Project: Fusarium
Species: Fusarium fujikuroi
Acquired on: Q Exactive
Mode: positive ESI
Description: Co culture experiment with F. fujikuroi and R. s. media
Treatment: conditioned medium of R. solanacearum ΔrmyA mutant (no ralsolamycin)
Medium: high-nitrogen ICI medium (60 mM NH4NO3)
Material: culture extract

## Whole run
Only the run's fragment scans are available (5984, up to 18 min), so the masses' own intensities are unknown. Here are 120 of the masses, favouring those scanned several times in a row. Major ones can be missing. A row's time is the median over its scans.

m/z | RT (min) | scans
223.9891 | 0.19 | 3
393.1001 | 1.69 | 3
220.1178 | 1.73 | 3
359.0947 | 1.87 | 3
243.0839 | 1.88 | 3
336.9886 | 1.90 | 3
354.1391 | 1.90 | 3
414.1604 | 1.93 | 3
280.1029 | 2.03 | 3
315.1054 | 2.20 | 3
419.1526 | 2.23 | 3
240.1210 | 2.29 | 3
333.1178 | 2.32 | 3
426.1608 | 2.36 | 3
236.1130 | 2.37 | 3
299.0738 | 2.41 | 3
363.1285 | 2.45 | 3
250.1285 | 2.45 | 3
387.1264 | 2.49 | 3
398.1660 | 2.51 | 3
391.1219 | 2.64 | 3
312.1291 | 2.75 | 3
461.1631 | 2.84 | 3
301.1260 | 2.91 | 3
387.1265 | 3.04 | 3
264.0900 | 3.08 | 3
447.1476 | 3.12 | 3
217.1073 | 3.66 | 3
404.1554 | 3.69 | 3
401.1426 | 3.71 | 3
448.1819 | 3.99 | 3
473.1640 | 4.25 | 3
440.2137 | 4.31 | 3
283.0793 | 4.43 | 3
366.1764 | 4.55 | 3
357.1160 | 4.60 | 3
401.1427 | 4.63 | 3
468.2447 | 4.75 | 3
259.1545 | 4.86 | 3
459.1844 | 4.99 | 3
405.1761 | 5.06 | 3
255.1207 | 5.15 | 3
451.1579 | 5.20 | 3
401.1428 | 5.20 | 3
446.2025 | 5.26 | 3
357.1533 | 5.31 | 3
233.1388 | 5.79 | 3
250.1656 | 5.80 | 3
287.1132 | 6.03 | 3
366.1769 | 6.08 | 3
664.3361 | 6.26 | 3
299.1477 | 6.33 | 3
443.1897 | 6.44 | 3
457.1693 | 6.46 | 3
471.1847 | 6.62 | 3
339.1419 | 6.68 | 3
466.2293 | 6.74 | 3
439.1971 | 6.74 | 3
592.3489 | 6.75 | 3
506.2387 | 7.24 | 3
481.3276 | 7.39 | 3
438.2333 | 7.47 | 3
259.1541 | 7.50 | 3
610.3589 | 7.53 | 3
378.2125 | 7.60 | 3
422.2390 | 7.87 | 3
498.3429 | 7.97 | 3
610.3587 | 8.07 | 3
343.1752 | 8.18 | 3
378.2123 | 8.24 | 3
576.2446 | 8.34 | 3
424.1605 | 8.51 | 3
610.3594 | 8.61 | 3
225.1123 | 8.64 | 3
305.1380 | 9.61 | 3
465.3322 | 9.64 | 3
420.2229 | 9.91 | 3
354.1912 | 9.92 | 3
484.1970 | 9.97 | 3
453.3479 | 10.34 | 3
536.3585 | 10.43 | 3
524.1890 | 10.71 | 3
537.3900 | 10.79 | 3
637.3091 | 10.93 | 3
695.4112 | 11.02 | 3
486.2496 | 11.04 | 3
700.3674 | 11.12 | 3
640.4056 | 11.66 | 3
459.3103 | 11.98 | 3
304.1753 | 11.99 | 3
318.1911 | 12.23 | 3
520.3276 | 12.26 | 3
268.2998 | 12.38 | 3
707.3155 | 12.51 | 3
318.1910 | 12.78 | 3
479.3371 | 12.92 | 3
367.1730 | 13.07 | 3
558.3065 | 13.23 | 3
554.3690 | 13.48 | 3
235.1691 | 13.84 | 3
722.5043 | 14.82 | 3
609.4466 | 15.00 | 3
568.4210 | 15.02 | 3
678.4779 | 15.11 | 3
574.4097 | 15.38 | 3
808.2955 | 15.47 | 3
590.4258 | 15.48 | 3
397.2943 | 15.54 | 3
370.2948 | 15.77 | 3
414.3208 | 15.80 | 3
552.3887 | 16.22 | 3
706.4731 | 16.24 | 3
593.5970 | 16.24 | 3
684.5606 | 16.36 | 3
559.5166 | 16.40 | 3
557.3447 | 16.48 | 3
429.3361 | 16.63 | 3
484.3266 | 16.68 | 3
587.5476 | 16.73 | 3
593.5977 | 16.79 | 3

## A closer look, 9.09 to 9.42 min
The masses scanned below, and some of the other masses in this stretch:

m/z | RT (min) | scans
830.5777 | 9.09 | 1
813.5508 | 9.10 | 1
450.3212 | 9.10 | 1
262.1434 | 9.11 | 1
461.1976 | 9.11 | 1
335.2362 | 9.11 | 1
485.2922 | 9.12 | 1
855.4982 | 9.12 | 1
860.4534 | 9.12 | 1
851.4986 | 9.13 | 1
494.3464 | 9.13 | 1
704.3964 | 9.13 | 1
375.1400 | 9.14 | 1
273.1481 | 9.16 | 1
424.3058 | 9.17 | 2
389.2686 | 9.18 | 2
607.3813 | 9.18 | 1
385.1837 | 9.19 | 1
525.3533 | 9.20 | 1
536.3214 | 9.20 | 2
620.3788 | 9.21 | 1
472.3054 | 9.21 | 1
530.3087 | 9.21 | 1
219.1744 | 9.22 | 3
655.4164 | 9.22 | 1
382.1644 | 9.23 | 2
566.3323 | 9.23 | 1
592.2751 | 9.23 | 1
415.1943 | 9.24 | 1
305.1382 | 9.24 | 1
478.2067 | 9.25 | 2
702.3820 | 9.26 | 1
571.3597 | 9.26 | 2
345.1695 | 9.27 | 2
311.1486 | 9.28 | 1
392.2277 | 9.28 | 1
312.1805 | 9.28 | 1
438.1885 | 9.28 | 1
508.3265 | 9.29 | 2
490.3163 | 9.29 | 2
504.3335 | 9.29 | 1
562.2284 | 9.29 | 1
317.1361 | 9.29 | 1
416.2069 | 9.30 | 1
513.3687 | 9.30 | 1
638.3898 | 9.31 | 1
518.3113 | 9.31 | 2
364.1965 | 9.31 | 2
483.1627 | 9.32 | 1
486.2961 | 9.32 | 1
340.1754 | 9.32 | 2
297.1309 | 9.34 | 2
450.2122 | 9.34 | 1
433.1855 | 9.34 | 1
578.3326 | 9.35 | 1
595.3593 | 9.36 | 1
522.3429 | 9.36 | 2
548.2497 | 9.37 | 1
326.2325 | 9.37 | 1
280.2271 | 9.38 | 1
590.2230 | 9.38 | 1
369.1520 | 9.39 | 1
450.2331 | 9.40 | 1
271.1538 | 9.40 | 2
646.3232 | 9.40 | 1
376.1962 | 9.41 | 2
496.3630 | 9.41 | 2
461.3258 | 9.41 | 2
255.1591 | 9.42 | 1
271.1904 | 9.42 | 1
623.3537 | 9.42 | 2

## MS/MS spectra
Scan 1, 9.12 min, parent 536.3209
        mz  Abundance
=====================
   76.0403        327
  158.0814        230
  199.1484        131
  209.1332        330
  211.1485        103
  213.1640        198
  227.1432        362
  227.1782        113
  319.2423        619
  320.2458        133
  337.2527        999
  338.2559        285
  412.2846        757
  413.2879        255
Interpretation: Small ions: 76.0403 C2H6NO2+.

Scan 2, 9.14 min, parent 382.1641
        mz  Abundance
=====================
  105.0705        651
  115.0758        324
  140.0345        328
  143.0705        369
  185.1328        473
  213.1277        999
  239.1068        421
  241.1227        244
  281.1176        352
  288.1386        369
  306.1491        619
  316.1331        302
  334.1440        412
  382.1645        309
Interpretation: Ion formula C22H24NO5+; adduct and structure open.
Fragment ions: 105.0705 C8H9+; 115.0758 C6H11O2+; 140.0345 C6H6NO3+; 185.1328 C14H17+; 213.1277 C15H17O+; 239.1068 C16H15O2+; 241.1227 C16H17O2+; 281.1176 C18H17O3+; 288.1386 C20H18NO+; 306.1491 C20H20NO2+; 316.1331 C21H18NO2+; 334.1440 C21H20NO3+; 382.1645 C22H24NO5+ (precursor)

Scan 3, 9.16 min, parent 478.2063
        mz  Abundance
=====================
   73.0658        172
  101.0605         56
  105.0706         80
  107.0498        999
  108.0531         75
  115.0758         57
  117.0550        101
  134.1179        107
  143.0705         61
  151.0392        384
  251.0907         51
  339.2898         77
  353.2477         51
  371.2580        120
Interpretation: Small ions: 134.1179 C6H16NO2+, 117.0550 C5H9O3+, 105.0706 C8H9+, 101.0605 C5H9O2+, 73.0658 C4H9O+.

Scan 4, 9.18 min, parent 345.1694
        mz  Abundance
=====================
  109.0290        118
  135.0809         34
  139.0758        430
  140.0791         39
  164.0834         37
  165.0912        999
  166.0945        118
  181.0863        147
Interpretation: Ion C20H25O5+, likely [M+H]+ of C20H24O5; structure open.
Fragment ions: 109.0290 C6H5O2+; 139.0758 C8H11O2+; 165.0912 C10H13O2+; 181.0863 C10H13O3+

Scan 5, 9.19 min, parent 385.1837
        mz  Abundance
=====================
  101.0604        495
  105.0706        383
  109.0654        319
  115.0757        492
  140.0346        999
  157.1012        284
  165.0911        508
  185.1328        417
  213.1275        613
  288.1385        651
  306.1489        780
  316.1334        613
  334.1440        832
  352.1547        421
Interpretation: Small ions: 157.1012 C12H13+, 140.0346 C6H6NO3+, 105.0706 C8H9+, 101.0604 C5H9O2+.

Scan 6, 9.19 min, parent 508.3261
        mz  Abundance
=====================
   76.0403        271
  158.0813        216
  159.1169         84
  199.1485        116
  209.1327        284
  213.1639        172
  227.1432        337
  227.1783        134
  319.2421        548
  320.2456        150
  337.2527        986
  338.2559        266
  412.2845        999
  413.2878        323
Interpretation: Ion C28H46NO7+, likely [M+H]+ of C28H45NO7; structure open.

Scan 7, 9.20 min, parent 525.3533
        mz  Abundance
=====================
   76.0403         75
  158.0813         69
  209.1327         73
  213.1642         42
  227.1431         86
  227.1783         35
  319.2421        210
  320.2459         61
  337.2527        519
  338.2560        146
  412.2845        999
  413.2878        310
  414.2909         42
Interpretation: Ion C28H49N2O7+, likely [M+NH4]+ of C28H45NO7; structure open.

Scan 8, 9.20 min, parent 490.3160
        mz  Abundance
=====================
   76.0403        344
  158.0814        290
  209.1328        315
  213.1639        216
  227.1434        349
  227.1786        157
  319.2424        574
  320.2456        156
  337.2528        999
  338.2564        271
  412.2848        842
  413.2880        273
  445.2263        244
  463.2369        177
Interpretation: Comes out with scan 6, and the two masses fit one molecule, C28H45NO7, as [M+H]+ there and [M+H-H2O]+ here. So this ion is probably C28H44NO6+.
Fragment ions: 76.0403 C2H6NO2+; 158.0814 C7H12NO3+; 209.1328 C16H17+; 213.1639 C16H21+; 227.1434 C16H19O+; 337.2528 C24H33O+; 412.2848 C26H38NO3+

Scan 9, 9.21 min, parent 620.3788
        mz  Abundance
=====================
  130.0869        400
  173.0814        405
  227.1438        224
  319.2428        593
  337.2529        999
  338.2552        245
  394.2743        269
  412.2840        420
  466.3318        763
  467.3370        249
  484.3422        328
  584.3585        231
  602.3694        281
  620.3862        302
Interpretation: Ion formula probably C34H54NO9+.
Fragment ions: 130.0869 C6H12NO2+; 173.0814 C8H13O4+; 227.1438 C16H19O+; 319.2428 C24H31+; 337.2529 C24H33O+; 394.2743 C26H36NO2+; 466.3318 C30H44NO3+; 484.3422 C30H46NO4+; 584.3585 C34H50NO7+; 602.3694 C34H52NO8+; 620.3862 C34H54NO9+ (precursor)

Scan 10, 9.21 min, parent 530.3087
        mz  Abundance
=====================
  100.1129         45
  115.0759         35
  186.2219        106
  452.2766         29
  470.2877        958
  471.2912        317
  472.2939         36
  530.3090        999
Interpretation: Elutes with scan 6, and together they fit one molecule, C28H45NO7, as [M+H]+ there and [M+Na]+ here. The ion is then C28H45NNaO7+.
Fragment ions: 100.1129 C6H14N+; 186.2219 C12H28N+; 470.2877 C26H41NNaO5+; 530.3090 C28H45NNaO7+ (precursor)

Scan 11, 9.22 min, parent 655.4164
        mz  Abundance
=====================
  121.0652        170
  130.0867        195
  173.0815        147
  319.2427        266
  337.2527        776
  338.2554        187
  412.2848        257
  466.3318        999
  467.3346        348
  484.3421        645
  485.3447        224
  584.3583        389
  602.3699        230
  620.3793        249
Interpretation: Mass differences fit H2O + NH3 to 620.3793.

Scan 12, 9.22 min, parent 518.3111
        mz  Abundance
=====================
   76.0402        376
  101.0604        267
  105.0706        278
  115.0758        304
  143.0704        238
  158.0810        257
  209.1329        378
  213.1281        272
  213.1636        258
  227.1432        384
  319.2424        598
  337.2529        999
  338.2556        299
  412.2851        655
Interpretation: Ion formula probably C29H44NO7+.
Fragment ions: 76.0402 C2H6NO2+; 101.0604 C5H9O2+; 105.0706 C8H9+; 115.0758 C6H11O2+; 158.0810 C7H12NO3+; 209.1329 C16H17+; 213.1281 C15H17O+; 213.1636 C16H21+; 227.1432 C16H19O+; 319.2424 C24H31+; 337.2529 C24H33O+; 412.2851 C26H38NO3+

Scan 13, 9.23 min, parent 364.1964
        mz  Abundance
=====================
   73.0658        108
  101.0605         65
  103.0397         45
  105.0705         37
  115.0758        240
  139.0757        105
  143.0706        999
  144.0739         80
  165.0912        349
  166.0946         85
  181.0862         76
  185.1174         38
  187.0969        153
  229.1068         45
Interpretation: Ion C16H30NO8+, likely [M+NH4]+ of C16H26O8; structure open.
Fragment ions: 73.0658 C4H9O+; 101.0605 C5H9O2+; 103.0397 C4H7O3+; 115.0758 C6H11O2+; 139.0757 C8H11O2+; 165.0912 C10H13O2+; 181.0862 C10H13O3+; 187.0969 C9H15O4+; 229.1068 C11H17O5+

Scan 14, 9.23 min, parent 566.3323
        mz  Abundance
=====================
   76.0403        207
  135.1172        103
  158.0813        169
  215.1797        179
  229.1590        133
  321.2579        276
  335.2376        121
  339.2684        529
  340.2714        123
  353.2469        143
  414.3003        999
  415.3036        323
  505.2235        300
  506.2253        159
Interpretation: Ion C30H48NO9+, likely [M+H]+ of C30H47NO9; structure open.
Fragment ions: 76.0403 C2H6NO2+; 135.1172 C10H15+; 158.0813 C7H12NO3+; 215.1797 C16H23+; 229.1590 C16H21O+; 321.2579 C24H33+; 339.2684 C24H35O+; 353.2469 C24H33O2+; 414.3003 C26H40NO3+

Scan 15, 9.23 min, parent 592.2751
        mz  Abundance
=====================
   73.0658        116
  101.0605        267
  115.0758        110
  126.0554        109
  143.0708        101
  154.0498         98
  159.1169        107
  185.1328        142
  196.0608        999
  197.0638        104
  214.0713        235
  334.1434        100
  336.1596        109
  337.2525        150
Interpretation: Small ions: 159.1169 C12H15+, 101.0605 C5H9O2+, 73.0658 C4H9O+. Ranked ion formulas (unconfirmed): C30H42NO11+ 0.27.

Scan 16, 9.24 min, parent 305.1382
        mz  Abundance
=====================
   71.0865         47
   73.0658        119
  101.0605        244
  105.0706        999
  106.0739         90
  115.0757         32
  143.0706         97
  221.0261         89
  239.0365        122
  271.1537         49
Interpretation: Ion C17H21O5+, likely [M+H]+ of C17H20O5; structure open.
Fragment ions: 71.0865 C5H11+; 73.0658 C4H9O+; 101.0605 C5H9O2+; 105.0706 C8H9+

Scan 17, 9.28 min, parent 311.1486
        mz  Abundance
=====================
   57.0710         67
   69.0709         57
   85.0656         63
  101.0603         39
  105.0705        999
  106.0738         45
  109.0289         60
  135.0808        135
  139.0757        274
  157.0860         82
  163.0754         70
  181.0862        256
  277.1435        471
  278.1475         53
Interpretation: Ranked ion formulas (unconfirmed): C16H23O6+ 0.78. If right, neutral C16H22O6, [M+H]+. If C16H23O6+: assigned ions: 181.0862 C10H13O3+, 163.0754 C10H11O2+, 157.0860 C8H13O3+, 139.0757 C8H11O2+, 135.0808 C9H11O+, 109.0289 C6H5O2+, 105.0705 C8H9+, 85.0656 C5H9O+, 69.0709 C5H9+, 57.0710 C4H9+.

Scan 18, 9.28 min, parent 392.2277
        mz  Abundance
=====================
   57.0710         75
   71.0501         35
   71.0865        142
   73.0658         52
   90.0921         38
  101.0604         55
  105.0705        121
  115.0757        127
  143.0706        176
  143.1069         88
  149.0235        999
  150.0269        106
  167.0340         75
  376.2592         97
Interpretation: Ion formula probably C18H34NO8+.
Fragment ions: 57.0710 C4H9+; 71.0865 C5H11+; 73.0658 C4H9O+; 101.0604 C5H9O2+; 105.0705 C8H9+; 115.0757 C6H11O2+; 143.1069 C8H15O2+; 149.0235 C8H5O3+; 167.0340 C8H7O4+

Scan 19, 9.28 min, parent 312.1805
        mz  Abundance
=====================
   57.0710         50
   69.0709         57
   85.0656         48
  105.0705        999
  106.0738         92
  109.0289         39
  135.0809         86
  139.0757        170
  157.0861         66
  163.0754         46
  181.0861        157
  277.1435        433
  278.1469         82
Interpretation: Ion C16H26NO5+, likely [M+NH4]+ of C16H22O5; structure open.
Fragment ions: 57.0710 C4H9+; 69.0709 C5H9+; 85.0656 C5H9O+; 105.0705 C8H9+; 135.0809 C9H11O+; 139.0757 C8H11O2+; 157.0861 C8H13O3+; 163.0754 C10H11O2+; 181.0861 C10H13O3+; 277.1435 C16H21O4+

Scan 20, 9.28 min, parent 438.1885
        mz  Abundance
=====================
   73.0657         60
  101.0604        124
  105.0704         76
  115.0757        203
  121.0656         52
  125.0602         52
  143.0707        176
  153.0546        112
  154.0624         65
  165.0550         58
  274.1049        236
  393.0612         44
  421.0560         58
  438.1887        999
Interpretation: Ion C23H29NNaO6+, likely [M+Na]+ of C23H29NO6; structure open.
Fragment ions: 73.0657 C4H9O+; 101.0604 C5H9O2+; 105.0704 C8H9+; 115.0757 C6H11O2+; 121.0656 C8H9O+; 125.0602 C7H9O2+; 153.0546 C8H9O3+; 154.0624 C9H9NNa+; 165.0550 C9H9O3+; 274.1049 C13H17NNaO4+; 438.1887 C23H29NNaO6+ (precursor)

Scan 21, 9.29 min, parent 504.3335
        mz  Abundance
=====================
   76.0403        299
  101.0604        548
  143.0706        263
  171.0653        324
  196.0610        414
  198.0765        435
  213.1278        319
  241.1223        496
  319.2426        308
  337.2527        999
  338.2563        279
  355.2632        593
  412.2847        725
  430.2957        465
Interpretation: Ion formula probably C29H46NO6+. This ion alone may not settle the call.
Fragment ions: 76.0403 C2H6NO2+; 101.0604 C5H9O2+; 171.0653 C8H11O4+; 196.0610 C9H10NO4+; 198.0765 C9H12NO4+; 213.1278 C15H17O+; 241.1223 C16H17O2+; 337.2527 C24H33O+; 355.2632 C24H35O2+; 412.2847 C26H38NO3+; 430.2957 C26H40NO4+

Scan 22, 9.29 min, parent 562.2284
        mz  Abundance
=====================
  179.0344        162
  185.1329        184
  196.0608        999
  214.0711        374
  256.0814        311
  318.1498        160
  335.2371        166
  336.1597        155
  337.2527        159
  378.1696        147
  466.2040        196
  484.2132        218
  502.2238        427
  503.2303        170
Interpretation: Ion formula probably C28H36NO11+.
Fragment ions: 179.0344 C9H7O4+; 185.1329 C14H17+; 196.0608 C9H10NO4+; 214.0711 C9H12NO5+; 256.0814 C11H14NO6+; 318.1498 C21H20NO2+; 335.2371 C24H31O+; 336.1597 C21H22NO3+; 337.2527 C24H33O+; 378.1696 C23H24NO4+; 484.2132 C27H32O8+•; 502.2238 C27H34O9+•; 503.2303 C27H35O9+

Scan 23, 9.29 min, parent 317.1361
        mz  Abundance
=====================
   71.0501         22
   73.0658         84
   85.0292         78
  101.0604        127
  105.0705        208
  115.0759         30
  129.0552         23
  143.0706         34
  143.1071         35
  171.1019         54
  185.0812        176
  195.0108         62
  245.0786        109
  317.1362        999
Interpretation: Appears at about the same time as scan 19, and together they fit one molecule, C16H22O5, as [M+NH4]+ there and [M+Na]+ here. The ion is then C16H22NaO5+.
Fragment ions: 71.0501 C4H7O+; 73.0658 C4H9O+; 85.0292 C4H5O2+; 101.0604 C5H9O2+; 105.0705 C8H9+; 115.0759 C6H11O2+; 129.0552 C6H9O3+; 143.1071 C8H15O2+; 171.1019 C9H15O3+; 185.0812 C9H13O4+; 245.0786 C12H14NaO4+; 317.1362 C16H22NaO5+ (precursor)

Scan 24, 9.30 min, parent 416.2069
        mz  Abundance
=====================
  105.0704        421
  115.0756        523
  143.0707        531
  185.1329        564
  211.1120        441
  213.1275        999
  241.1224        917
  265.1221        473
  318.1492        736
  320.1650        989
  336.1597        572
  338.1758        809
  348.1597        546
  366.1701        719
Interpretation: Comes out with scan 20, and the two masses fit one molecule, C23H29NO6, as [M+Na]+ there and [M+H]+ here. Tentatively CC=C(C=C(C)C=C(C)C=CC=C(C)C(=O)C1C(=O)NC2(O)CCOC12)C(=O)OC or a related isomer (C23H29NO6, [M+H]+).
Ranked candidates for C23H29NO6 [M+H]+: CC=C(C=C(C)C=C(C)C=CC=C(C)C(=O)C1C(=O)NC2(O)CCOC12)C(=O)OC 0.21; none of these 0.79
Fragment ions: 105.0704 C8H9+; 115.0756 C6H11O2+; 185.1329 C14H17+; 211.1120 C15H15O+; 213.1275 C15H17O+; 241.1224 C16H17O2+; 265.1221 C18H17O2+; 318.1492 C21H20NO2+; 320.1650 C21H22NO2+; 336.1597 C21H22NO3+; 338.1758 C21H24NO3+; 348.1597 C22H22NO3+; 366.1701 C22H24NO4+

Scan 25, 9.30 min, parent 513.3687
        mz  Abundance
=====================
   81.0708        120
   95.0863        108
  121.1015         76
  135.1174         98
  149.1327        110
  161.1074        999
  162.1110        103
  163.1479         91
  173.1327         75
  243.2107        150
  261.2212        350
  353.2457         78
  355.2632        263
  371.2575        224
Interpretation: Small ions: 173.1327 C13H17+, 161.1074 C10H13N2+, 149.1327 C11H17+, 135.1174 C10H15+, 121.1015 C9H13+, 95.0863 C7H11+, 81.0708 C6H9+. Ranked ion formulas (unconfirmed): C31H49N2O4+ 0.28.

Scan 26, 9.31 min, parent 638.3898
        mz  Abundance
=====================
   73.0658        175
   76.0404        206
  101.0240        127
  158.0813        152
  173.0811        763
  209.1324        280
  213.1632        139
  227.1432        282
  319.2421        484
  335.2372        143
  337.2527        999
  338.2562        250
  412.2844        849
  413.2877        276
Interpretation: Small ions: 101.0240 C4H5O3+, 76.0404 C2H6NO2+, 73.0658 C4H9O+. Ranked ion formulas (unconfirmed): C34H56NO10+ 0.38.

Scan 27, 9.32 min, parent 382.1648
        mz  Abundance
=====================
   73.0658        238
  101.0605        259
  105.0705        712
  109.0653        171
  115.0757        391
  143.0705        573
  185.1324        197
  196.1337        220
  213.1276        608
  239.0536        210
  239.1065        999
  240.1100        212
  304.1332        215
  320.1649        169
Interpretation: Ion formula C22H24NO5+; adduct and structure open.
Fragment ions: 73.0658 C4H9O+; 101.0605 C5H9O2+; 105.0705 C8H9+; 109.0653 C7H9O+; 115.0757 C6H11O2+; 185.1324 C14H17+; 196.1337 C11H18NO2+; 213.1276 C15H17O+; 239.1065 C16H15O2+; 304.1332 C20H18NO2+; 320.1649 C21H22NO2+

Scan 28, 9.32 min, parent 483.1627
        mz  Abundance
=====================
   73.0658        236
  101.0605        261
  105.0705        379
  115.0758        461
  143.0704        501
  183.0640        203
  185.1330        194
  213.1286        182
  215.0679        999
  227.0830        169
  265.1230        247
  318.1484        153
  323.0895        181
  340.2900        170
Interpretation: Small ions: 105.0705 C8H9+, 101.0605 C5H9O2+, 73.0658 C4H9O+. Ranked ion formulas (unconfirmed): C24H28NaO9+ 0.22.

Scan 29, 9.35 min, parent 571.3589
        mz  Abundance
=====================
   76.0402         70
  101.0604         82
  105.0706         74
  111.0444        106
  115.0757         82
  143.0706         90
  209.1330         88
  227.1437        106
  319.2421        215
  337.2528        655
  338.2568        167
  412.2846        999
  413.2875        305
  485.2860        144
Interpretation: Ion formula probably C29H51N2O9+.
Fragment ions: 76.0402 C2H6NO2+; 101.0604 C5H9O2+; 105.0706 C8H9+; 111.0444 C6H7O2+; 115.0757 C6H11O2+; 209.1330 C16H17+; 227.1437 C16H19O+; 412.2846 C26H38NO3+; 485.2860 C24H41N2O8+

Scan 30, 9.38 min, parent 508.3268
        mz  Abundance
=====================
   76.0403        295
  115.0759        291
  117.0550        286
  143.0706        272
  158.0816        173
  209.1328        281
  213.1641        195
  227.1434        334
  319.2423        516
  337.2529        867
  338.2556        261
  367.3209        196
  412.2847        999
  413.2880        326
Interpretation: Ion C28H46NO7+, likely [M+H]+ of C28H45NO7; structure open. Class: Steroids and steroid derivatives.
Fragment ions: 76.0403 C2H6NO2+; 115.0759 C6H11O2+; 117.0550 C5H9O3+; 158.0816 C7H12NO3+; 209.1328 C16H17+; 213.1641 C16H21+; 227.1434 C16H19O+; 367.3209 C23H43O3+; 412.2847 C26H38NO3+

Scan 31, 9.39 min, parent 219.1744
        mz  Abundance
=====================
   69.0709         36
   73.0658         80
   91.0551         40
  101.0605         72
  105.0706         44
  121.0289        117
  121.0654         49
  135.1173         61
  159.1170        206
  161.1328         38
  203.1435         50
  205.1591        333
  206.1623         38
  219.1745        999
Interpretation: Ion formula C15H23O+; adduct and structure open.
Ranked candidates for C15H24O2 [M+H-H2O]+: 2,6-di-tert-butyl-4-methoxyphenol, COc1cc(C(C)(C)C)c(O)c(C(C)(C)C)c1 0.12; 3,5-Di-tert-butyl-4-hydroxybenzyl alcohol, CC(C)(C)c1cc(CO)cc(C(C)(C)C)c1O 0.10; none of these 0.78
Fragment ions: 69.0709 C5H9+; 73.0658 C4H9O+; 91.0551 C7H7+; 105.0706 C8H9+; 121.0654 C8H9O+; 135.1173 C10H15+; 159.1170 C12H15+; 161.1328 C12H17+; 203.1435 C14H19O+; 205.1591 C14H21O+; 219.1745 C15H23O+ (precursor)

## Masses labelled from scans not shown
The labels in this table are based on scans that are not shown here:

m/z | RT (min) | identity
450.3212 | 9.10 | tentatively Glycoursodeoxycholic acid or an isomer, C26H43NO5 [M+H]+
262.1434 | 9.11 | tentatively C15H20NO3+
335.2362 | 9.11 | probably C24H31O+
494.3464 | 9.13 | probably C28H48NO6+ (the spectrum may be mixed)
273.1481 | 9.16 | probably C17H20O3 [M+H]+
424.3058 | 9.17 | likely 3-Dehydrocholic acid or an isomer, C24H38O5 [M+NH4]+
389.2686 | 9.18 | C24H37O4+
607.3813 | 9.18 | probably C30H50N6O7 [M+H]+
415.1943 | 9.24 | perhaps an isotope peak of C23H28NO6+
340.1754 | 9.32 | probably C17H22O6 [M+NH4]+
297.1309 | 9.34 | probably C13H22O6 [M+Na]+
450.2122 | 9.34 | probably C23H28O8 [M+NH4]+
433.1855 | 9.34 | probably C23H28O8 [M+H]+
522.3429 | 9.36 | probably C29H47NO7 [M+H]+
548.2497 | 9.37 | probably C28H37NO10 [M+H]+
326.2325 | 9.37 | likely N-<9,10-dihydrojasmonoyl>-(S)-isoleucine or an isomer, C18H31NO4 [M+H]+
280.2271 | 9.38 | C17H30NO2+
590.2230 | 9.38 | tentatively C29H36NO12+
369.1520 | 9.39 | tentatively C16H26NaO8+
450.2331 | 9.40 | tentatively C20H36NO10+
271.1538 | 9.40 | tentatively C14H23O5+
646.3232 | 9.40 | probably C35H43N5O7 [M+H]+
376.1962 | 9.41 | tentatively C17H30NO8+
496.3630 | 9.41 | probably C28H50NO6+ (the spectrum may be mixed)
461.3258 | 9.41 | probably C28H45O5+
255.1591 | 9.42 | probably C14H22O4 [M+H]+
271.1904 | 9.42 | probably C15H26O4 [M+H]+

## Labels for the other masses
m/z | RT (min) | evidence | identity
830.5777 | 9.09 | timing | probably [2M+NH4]+ of the molecule that gives 424.3058 (likely 3-Dehydrocholic acid or an isomer)
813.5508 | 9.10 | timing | probably [2M+H]+ of the molecule that gives 424.3058 (likely 3-Dehydrocholic acid or an isomer)
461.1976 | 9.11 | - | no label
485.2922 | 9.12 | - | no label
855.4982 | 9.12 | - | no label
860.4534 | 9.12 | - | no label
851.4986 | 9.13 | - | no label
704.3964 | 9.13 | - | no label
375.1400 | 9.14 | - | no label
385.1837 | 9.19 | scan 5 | no label
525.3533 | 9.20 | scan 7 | probably C28H45NO7 [M+NH4]+
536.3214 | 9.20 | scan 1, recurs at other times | no label (perhaps background, or a peak's tail)
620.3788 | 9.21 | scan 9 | tentatively C34H54NO9+
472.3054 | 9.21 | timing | probably [M+H-2H2O]+ of the molecule that gives 508.3265 (C28H45NO7)
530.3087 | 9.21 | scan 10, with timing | probably [M+Na]+ of the molecule that gives 508.3265 (C28H45NO7)
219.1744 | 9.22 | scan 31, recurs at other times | C15H23O+ (perhaps background, or a peak's tail)
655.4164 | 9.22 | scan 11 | no label
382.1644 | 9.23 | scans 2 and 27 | C22H24NO5+
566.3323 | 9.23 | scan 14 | probably C30H47NO9 [M+H]+
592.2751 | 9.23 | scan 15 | no label
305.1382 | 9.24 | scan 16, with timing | probably [M+H-H2O]+ of the molecule that gives 340.1754 (C17H22O6)
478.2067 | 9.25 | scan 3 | no label
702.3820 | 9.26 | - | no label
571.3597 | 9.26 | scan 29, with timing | tentatively C29H51N2O9+, though it may just be [M+H-2H2O]+ of the molecule that gives 607.3813 (C30H50N6O7)
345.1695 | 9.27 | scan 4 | probably C20H24O5 [M+H]+
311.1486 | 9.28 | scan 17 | no label
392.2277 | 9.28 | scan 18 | tentatively C18H34NO8+
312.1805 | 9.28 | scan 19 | probably C16H22O5 [M+NH4]+
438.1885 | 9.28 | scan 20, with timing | probably [M+Na]+ of the molecule that gives 416.2069 (C23H29NO6)
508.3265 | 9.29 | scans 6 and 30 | probably C28H45NO7 [M+H]+
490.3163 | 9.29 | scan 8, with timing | probably [M+H-H2O]+ of the molecule that gives 508.3265 (C28H45NO7)
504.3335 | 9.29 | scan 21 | tentatively C29H46NO6+
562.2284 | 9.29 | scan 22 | tentatively C28H36NO11+
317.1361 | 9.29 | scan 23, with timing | probably [M+Na]+ of the molecule that gives 312.1805 (C16H22O5)
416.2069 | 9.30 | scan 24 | tentatively CC=C(C=C(C)C=C(C)C=CC=C(C)C(=O)C1C(=O)NC2(O)CCOC12)C(=O)OC or an isomer, C23H29NO6 [M+H]+
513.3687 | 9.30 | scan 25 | no label
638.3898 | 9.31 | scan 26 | no label
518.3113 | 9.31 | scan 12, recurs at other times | tentatively C29H44NO7+ (perhaps background, or a peak's tail)
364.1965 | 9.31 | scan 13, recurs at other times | probably C16H26O8 [M+NH4]+ (perhaps background, or a peak's tail)
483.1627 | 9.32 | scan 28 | no label
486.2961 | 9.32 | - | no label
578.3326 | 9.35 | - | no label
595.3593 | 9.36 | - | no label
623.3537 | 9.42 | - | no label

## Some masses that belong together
- At 9.17 min, 3 masses probably come from one molecule, likely 3-Dehydrocholic acid or an isomer (C24H38O5): 424.3058 [M+NH4]+, 813.5508 [2M+H]+ and 830.5777 [2M+NH4]+.
- At 9.28 min, 2 masses probably come from one molecule, C16H22O5: 312.1805 [M+NH4]+ and 317.1361 [M+Na]+.
- At 9.29 min, 4 masses probably come from one molecule, C28H45NO7: 508.3265 [M+H]+, 530.3087 [M+Na]+, 490.3163 [M+H-H2O]+ and 472.3054 [M+H-2H2O]+.
- At 9.30 min, 2 masses probably come from one molecule, tentatively CC=C(C=C(C)C=C(C)C=CC=C(C)C(=O)C1C(=O)NC2(O)CCOC12)C(=O)OC or an isomer (C23H29NO6): 416.2069 [M+H]+ and 438.1885 [M+Na]+.
- At 9.32 min, 2 masses probably come from one molecule, C17H22O6: 340.1754 [M+NH4]+ and 305.1382 [M+H-H2O]+.